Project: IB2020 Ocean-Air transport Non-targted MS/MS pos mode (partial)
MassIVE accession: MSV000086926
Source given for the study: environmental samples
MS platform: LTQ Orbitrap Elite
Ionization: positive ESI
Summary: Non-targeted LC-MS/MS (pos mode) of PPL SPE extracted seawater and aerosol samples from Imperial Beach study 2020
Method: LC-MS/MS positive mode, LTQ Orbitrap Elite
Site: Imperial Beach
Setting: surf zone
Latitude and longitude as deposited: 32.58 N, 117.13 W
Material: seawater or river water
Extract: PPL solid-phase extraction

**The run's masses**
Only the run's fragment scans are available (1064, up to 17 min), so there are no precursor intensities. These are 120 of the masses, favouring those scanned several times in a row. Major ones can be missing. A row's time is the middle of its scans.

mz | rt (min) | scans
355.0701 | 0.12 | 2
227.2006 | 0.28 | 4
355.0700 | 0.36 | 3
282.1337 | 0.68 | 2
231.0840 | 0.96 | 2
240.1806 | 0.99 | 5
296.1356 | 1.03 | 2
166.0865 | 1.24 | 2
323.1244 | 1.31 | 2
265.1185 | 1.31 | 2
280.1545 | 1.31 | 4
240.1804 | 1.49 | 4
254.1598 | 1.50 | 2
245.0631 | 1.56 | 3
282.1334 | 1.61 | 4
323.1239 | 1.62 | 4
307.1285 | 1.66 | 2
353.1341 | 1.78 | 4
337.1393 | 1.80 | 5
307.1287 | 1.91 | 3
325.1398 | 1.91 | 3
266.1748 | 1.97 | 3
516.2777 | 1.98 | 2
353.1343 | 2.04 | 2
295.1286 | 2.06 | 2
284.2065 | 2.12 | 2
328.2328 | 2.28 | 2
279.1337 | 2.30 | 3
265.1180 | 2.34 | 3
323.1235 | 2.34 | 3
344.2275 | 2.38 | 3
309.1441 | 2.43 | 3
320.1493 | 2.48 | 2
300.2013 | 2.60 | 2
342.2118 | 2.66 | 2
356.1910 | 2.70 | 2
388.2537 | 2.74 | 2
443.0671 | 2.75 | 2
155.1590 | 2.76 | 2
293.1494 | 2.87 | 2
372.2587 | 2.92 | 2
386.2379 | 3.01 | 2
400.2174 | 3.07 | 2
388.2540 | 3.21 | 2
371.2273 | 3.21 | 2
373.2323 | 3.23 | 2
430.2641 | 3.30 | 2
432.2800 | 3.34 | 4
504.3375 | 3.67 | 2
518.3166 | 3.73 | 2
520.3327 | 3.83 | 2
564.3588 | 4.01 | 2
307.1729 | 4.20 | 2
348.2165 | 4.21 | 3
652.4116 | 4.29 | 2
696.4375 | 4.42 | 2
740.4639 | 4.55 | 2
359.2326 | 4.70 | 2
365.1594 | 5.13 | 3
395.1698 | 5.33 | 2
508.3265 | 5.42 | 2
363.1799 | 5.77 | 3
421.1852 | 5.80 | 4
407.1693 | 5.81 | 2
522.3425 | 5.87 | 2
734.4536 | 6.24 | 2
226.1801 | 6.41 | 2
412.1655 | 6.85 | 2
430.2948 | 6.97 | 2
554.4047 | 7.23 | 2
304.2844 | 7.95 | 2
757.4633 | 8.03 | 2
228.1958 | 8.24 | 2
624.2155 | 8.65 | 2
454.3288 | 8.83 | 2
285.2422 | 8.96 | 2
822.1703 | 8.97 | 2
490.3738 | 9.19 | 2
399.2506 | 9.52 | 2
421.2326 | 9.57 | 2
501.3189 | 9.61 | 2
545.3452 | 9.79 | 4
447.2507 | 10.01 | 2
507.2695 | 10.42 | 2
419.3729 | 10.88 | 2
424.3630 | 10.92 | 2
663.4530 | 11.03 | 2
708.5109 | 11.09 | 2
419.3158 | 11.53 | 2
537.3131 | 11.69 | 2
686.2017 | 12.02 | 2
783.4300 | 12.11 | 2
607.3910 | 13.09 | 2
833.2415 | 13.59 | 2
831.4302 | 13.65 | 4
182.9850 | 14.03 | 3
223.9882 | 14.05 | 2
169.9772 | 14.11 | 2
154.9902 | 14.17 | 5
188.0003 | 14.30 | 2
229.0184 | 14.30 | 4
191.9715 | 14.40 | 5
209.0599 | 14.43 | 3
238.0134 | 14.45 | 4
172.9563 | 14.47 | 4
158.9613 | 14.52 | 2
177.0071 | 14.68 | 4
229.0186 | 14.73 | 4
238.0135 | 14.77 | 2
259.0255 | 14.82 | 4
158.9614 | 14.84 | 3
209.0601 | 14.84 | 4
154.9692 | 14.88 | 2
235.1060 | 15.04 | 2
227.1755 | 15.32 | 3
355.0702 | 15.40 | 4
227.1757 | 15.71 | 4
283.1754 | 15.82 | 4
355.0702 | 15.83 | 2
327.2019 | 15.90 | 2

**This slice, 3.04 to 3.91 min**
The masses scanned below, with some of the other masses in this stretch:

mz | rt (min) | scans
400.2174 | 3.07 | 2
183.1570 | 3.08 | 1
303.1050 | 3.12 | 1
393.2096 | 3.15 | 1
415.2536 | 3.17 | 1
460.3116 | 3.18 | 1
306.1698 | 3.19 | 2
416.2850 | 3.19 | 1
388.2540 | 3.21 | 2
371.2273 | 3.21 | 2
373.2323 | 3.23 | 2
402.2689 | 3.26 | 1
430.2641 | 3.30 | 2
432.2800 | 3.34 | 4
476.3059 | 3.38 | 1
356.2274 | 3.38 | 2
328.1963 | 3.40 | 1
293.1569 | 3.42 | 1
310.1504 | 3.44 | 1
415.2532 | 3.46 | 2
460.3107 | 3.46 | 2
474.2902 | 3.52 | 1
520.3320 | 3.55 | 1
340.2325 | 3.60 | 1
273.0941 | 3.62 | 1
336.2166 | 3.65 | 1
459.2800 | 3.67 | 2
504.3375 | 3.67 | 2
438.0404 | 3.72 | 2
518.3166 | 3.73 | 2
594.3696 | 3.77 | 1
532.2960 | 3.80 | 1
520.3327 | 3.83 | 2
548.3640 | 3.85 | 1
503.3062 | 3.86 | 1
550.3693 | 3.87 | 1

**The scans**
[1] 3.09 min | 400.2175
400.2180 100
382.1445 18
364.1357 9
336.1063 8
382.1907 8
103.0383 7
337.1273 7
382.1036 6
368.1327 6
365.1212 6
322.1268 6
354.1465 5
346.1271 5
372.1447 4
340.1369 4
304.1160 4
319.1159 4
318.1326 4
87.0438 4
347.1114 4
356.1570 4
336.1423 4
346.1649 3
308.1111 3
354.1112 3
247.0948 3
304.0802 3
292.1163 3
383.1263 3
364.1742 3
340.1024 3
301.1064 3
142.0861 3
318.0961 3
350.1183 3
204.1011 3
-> The ion is C16H34NO10+. A better scan would help confirm this.

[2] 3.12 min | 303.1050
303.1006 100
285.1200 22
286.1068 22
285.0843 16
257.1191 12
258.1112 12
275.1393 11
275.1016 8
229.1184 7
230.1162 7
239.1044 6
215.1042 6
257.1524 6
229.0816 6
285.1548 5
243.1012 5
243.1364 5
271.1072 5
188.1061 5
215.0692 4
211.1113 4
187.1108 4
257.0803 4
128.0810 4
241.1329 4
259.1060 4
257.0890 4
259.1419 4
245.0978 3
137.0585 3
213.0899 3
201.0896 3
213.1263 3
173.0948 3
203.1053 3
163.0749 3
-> Likely calcium adduct ion: CaC11H23N2O3S+. (p = 0.59)

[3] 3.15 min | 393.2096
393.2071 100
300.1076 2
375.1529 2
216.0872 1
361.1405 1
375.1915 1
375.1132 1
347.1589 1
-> Best ion formula, uncertain: C16H34NaO9+. This ion alone may not settle the call.

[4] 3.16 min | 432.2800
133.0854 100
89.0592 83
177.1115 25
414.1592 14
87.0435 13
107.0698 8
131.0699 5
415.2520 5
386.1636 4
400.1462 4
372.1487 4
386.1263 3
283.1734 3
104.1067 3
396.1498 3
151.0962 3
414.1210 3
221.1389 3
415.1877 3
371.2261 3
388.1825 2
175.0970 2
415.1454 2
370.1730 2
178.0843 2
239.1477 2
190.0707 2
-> [M+NH4]+ of C18H38O10, probably Nonaethylene glycol, OCCOCCOCCOCCOCCOCCOCCOCCOCCO. (p = 0.86). Class: Organooxygen compounds.
Candidates for C18H38O10 [M+NH4]+, with the chance of each:
- 0.86 Nonaethylene glycol, OCCOCCOCCOCCOCCOCCOCCOCCOCCO
- 0.14 not listed

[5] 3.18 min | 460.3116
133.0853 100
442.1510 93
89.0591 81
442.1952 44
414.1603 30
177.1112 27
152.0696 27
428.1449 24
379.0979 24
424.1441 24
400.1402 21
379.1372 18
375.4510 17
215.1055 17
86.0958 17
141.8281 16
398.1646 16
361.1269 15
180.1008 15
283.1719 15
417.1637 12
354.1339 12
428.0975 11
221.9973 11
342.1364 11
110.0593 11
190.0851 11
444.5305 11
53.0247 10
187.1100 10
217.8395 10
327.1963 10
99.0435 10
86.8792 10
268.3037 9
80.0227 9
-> Best ion formula, uncertain: C20H46NO10+. A better scan would help confirm this.

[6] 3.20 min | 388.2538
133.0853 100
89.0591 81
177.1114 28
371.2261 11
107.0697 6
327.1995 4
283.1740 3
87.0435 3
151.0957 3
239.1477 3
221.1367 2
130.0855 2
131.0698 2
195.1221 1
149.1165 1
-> [M+NH4]+ of C16H34O9: Octaethylene glycol, OCCOCCOCCOCCOCCOCCOCCOCCO. (p = 0.90). Class: Organooxygen compounds.
Candidates for C16H34O9 [M+NH4]+, with the chance of each:
- 0.90 Octaethylene glycol, OCCOCCOCCOCCOCCOCCOCCOCCO
- 0.10 not listed

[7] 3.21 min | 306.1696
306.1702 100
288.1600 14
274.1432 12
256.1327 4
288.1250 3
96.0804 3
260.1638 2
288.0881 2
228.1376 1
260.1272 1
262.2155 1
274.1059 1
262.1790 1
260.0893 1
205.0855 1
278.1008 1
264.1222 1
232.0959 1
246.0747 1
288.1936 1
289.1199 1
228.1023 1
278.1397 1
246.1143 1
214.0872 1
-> Precursor loses CH4O to 274.1432, CH2O2 to 260.1638. Fragments: 274.1432 C16H20NO3+, 260.1638 C16H22NO2+, 260.1272 C15H18NO3+, 256.1327 C16H18NO2+, 228.1376 C15H18NO+, 96.0804 C6H10N+. Likely formula C17H23NO4 ([M+H]+, ion C17H24NO4+). (p = 0.91).
Candidates for C17H23NO4 [M+H]+, with the chance of each:
- 0.21 COC1CC=C2CCN3CCCC4(O)COC(=O)C=C4C23C1
- 0.06 COC1CC=C2CCN3CCCC4(CO)OC(=O)C=C4C23C1
- 0.04 CCC1=CC2CC3(OC(=O)C=C13)C1CCC(C(OC)OC)N21
- 0.03 COC(=O)CCC1CC2=CC(=O)OC23CC1N1CCCCC13 (in silico)
- 0.66 not listed

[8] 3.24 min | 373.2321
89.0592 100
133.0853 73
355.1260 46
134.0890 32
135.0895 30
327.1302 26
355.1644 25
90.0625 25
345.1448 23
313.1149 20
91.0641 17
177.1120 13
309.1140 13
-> Fragments with one fitting formula: 133.0853 C6H13O3+, 89.0592 C4H9O2+. Often a marker: 133.0853 (polyethylene glycol unit), 89.0592 (polyethylene glycol unit); isomers are possible.

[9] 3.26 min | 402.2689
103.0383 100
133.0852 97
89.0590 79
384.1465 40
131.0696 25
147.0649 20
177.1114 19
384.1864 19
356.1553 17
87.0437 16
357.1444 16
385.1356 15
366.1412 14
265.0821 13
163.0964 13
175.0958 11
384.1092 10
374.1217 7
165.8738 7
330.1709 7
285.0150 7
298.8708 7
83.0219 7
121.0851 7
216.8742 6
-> Assigned ions: 133.0852 C6H13O3+, 103.0383 C4H7O3+, 89.0590 C4H9O2+. Tentatively COCCOCCOCCOCCOCCOCCOCCOCCO (C17H36O9, [M+NH4]+). (p = 0.53).
Candidates for C17H36O9 [M+NH4]+, with the chance of each:
- 0.53 COCCOCCOCCOCCOCCOCCOCCOCCO
- 0.47 not listed

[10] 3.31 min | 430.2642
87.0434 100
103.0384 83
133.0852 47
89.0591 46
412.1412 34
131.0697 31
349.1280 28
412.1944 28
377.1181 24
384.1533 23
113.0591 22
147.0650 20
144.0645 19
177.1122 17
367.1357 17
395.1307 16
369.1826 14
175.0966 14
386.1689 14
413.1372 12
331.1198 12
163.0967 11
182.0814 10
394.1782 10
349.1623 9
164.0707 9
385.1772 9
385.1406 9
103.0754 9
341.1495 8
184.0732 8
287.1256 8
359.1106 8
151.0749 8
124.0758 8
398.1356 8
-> Likely formula C18H36O10 ([M+NH4]+, ion C18H40NO10+). A better scan would help confirm this. (p = 0.77).
Candidates for C18H36O10 [M+NH4]+, with the chance of each:
- 0.08 CCOC(=O)COCCOCCOCCOCCOCCOCCOCCO
- 0.04 COC(=O)CCOCCOCCOCCOCCOCCOCCOCCO
- 0.88 not listed

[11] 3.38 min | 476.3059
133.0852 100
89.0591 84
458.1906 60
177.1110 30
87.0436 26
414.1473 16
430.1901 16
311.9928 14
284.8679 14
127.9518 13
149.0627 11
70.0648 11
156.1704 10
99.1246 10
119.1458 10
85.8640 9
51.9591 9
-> [M+NH4]+ of C20H42O11, probably decaethylene glycol, OCCOCCOCCOCCOCCOCCOCCOCCOCCOCCO. (p = 0.78). Class: Organooxygen compounds.
Candidates for C20H42O11 [M+NH4]+, with the chance of each:
- 0.78 decaethylene glycol, OCCOCCOCCOCCOCCOCCOCCOCCOCCOCCO
- 0.22 not listed

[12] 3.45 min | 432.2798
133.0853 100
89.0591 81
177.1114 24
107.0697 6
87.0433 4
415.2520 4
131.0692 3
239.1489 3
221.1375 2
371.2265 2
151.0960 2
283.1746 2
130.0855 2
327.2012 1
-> [M+NH4]+ of C18H38O10, probably Nonaethylene glycol, OCCOCCOCCOCCOCCOCCOCCOCCOCCO. (p = 0.88). Class: Organooxygen compounds.
Candidates for C18H38O10 [M+NH4]+, with the chance of each:
- 0.88 Nonaethylene glycol, OCCOCCOCCOCCOCCOCCOCCOCCOCCO
- 0.12 not listed

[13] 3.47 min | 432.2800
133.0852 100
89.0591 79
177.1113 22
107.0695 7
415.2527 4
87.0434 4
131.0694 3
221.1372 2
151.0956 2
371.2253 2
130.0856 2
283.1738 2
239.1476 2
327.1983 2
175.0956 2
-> Fragments: 177.1113 C8H17O4+, 133.0852 C6H13O3+, 107.0695 C4H11O3+, 89.0591 C4H9O2+. [M+NH4]+ of C18H38O10, probably Nonaethylene glycol, OCCOCCOCCOCCOCCOCCOCCOCCOCCO. (p = 0.88). Class: Organooxygen compounds.
Candidates for C18H38O10 [M+NH4]+, with the chance of each:
- 0.88 Nonaethylene glycol, OCCOCCOCCOCCOCCOCCOCCOCCOCCO
- 0.12 not listed

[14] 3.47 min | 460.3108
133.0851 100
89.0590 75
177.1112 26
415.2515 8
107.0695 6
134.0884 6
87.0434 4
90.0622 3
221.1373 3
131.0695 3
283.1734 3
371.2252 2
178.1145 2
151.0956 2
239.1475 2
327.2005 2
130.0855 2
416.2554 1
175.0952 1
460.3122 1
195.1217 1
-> Assigned ions: 415.2515 C18H39O10+, 177.1112 C8H17O4+, 133.0851 C6H13O3+, 107.0695 C4H11O3+, 89.0590 C4H9O2+, 87.0434 C4H7O2+. Tentatively PEG-10EO, CCOCCOCCOCCOCCOCCOCCOCCOCCOCCO (C20H42O10, [M+NH4]+). (p = 0.55). Class: Organooxygen compounds.
Candidates for C20H42O10 [M+NH4]+, with the chance of each:
- 0.55 PEG-10EO, CCOCCOCCOCCOCCOCCOCCOCCOCCOCCO
- 0.45 not listed

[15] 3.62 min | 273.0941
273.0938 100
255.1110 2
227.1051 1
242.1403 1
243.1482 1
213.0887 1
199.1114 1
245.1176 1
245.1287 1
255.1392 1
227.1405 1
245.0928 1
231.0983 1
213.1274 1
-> The ion is C10H18NaO7+. This ion alone may not settle the call.

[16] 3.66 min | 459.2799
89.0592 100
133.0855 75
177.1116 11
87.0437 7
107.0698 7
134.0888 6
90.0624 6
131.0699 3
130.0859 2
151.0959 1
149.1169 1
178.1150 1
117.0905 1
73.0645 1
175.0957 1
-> Fragment formulas: 177.1116 C8H17O4+, 133.0855 C6H13O3+, 89.0592 C4H9O2+. Tentatively decaethylene glycol, OCCOCCOCCOCCOCCOCCOCCOCCOCCOCCO (C20H42O11, [M+H]+). (p = 0.70). Class: Organooxygen compounds.
Candidates for C20H42O11 [M+H]+, with the chance of each:
- 0.70 decaethylene glycol, OCCOCCOCCOCCOCCOCCOCCOCCOCCOCCO
- 0.30 not listed

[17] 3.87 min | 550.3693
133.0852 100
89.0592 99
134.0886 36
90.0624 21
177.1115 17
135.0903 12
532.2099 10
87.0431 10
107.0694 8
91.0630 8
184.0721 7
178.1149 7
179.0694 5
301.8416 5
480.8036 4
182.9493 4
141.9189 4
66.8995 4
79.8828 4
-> Fragments with one fitting formula: 133.0852 C6H13O3+, 107.0694 C4H11O3+, 89.0592 C4H9O2+, 87.0431 C4H7O2+. Often a marker: 133.0852 (polyethylene glycol unit), 89.0592 (polyethylene glycol unit); isomers are possible.

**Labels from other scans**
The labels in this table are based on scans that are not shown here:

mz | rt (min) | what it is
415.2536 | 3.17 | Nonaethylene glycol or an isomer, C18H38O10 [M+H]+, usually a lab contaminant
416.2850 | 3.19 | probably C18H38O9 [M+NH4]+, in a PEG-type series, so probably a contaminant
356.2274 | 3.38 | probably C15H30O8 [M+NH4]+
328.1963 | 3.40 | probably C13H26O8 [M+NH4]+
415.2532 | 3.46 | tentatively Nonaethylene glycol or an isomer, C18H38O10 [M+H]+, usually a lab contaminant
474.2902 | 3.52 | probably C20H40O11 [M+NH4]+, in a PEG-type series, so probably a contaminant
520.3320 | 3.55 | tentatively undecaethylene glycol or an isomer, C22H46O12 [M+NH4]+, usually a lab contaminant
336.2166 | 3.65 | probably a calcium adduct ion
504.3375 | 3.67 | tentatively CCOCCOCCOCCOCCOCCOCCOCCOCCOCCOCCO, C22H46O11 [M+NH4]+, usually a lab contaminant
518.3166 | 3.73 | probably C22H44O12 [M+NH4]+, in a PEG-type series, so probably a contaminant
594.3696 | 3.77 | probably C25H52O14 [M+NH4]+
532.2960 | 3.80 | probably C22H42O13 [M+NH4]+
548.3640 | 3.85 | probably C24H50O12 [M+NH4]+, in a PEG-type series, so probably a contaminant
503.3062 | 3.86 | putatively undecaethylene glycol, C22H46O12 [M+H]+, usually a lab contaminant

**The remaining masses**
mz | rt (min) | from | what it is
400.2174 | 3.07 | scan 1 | probably C16H34NO10+
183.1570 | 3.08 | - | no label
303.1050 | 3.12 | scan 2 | probably a calcium adduct ion
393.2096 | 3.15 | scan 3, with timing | probably [M+Na]+ of the molecule that gives 388.2540 (Octaethylene glycol), usually a lab contaminant
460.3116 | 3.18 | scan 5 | tentatively C20H46NO10+, in a PEG-type series, so probably a contaminant
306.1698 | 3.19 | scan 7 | probably C17H23NO4 [M+H]+
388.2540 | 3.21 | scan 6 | Octaethylene glycol, C16H34O9 [M+NH4]+, usually a lab contaminant
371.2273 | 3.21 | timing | probably [M+H]+ of the molecule that gives 388.2540 (Octaethylene glycol), usually a lab contaminant
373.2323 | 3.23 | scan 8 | no label
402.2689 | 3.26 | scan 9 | tentatively COCCOCCOCCOCCOCCOCCOCCOCCO, C17H36O9 [M+NH4]+, usually a lab contaminant
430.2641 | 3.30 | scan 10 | probably C18H36O10 [M+NH4]+, in a PEG-type series, so probably a contaminant
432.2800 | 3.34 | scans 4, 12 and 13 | likely Nonaethylene glycol, C18H38O10 [M+NH4]+, usually a lab contaminant
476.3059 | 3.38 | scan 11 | likely decaethylene glycol, C20H42O11 [M+NH4]+, usually a lab contaminant
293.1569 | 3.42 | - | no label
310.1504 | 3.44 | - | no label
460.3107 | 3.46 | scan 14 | tentatively PEG-10EO, C20H42O10 [M+NH4]+, usually a lab contaminant
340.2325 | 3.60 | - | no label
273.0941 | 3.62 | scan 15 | probably C10H18NaO7+
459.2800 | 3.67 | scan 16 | tentatively decaethylene glycol, C20H42O11 [M+H]+, usually a lab contaminant
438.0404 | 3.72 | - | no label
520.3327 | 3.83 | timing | probably [M+NH4]+ of the molecule that gives 503.3062 (putatively undecaethylene glycol), usually a lab contaminant
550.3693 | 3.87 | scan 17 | no label

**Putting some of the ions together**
- At 3.21 min, 3 masses probably come from one molecule, Octaethylene glycol (C16H34O9), usually a lab contaminant: 388.2540 [M+NH4]+, 371.2273 [M+H]+ and 393.2096 [M+Na]+.
- At 3.86 min, 2 masses probably come from one molecule, putatively undecaethylene glycol (C22H46O12), usually a lab contaminant: 503.3062 [M+H]+ and 520.3327 [M+NH4]+.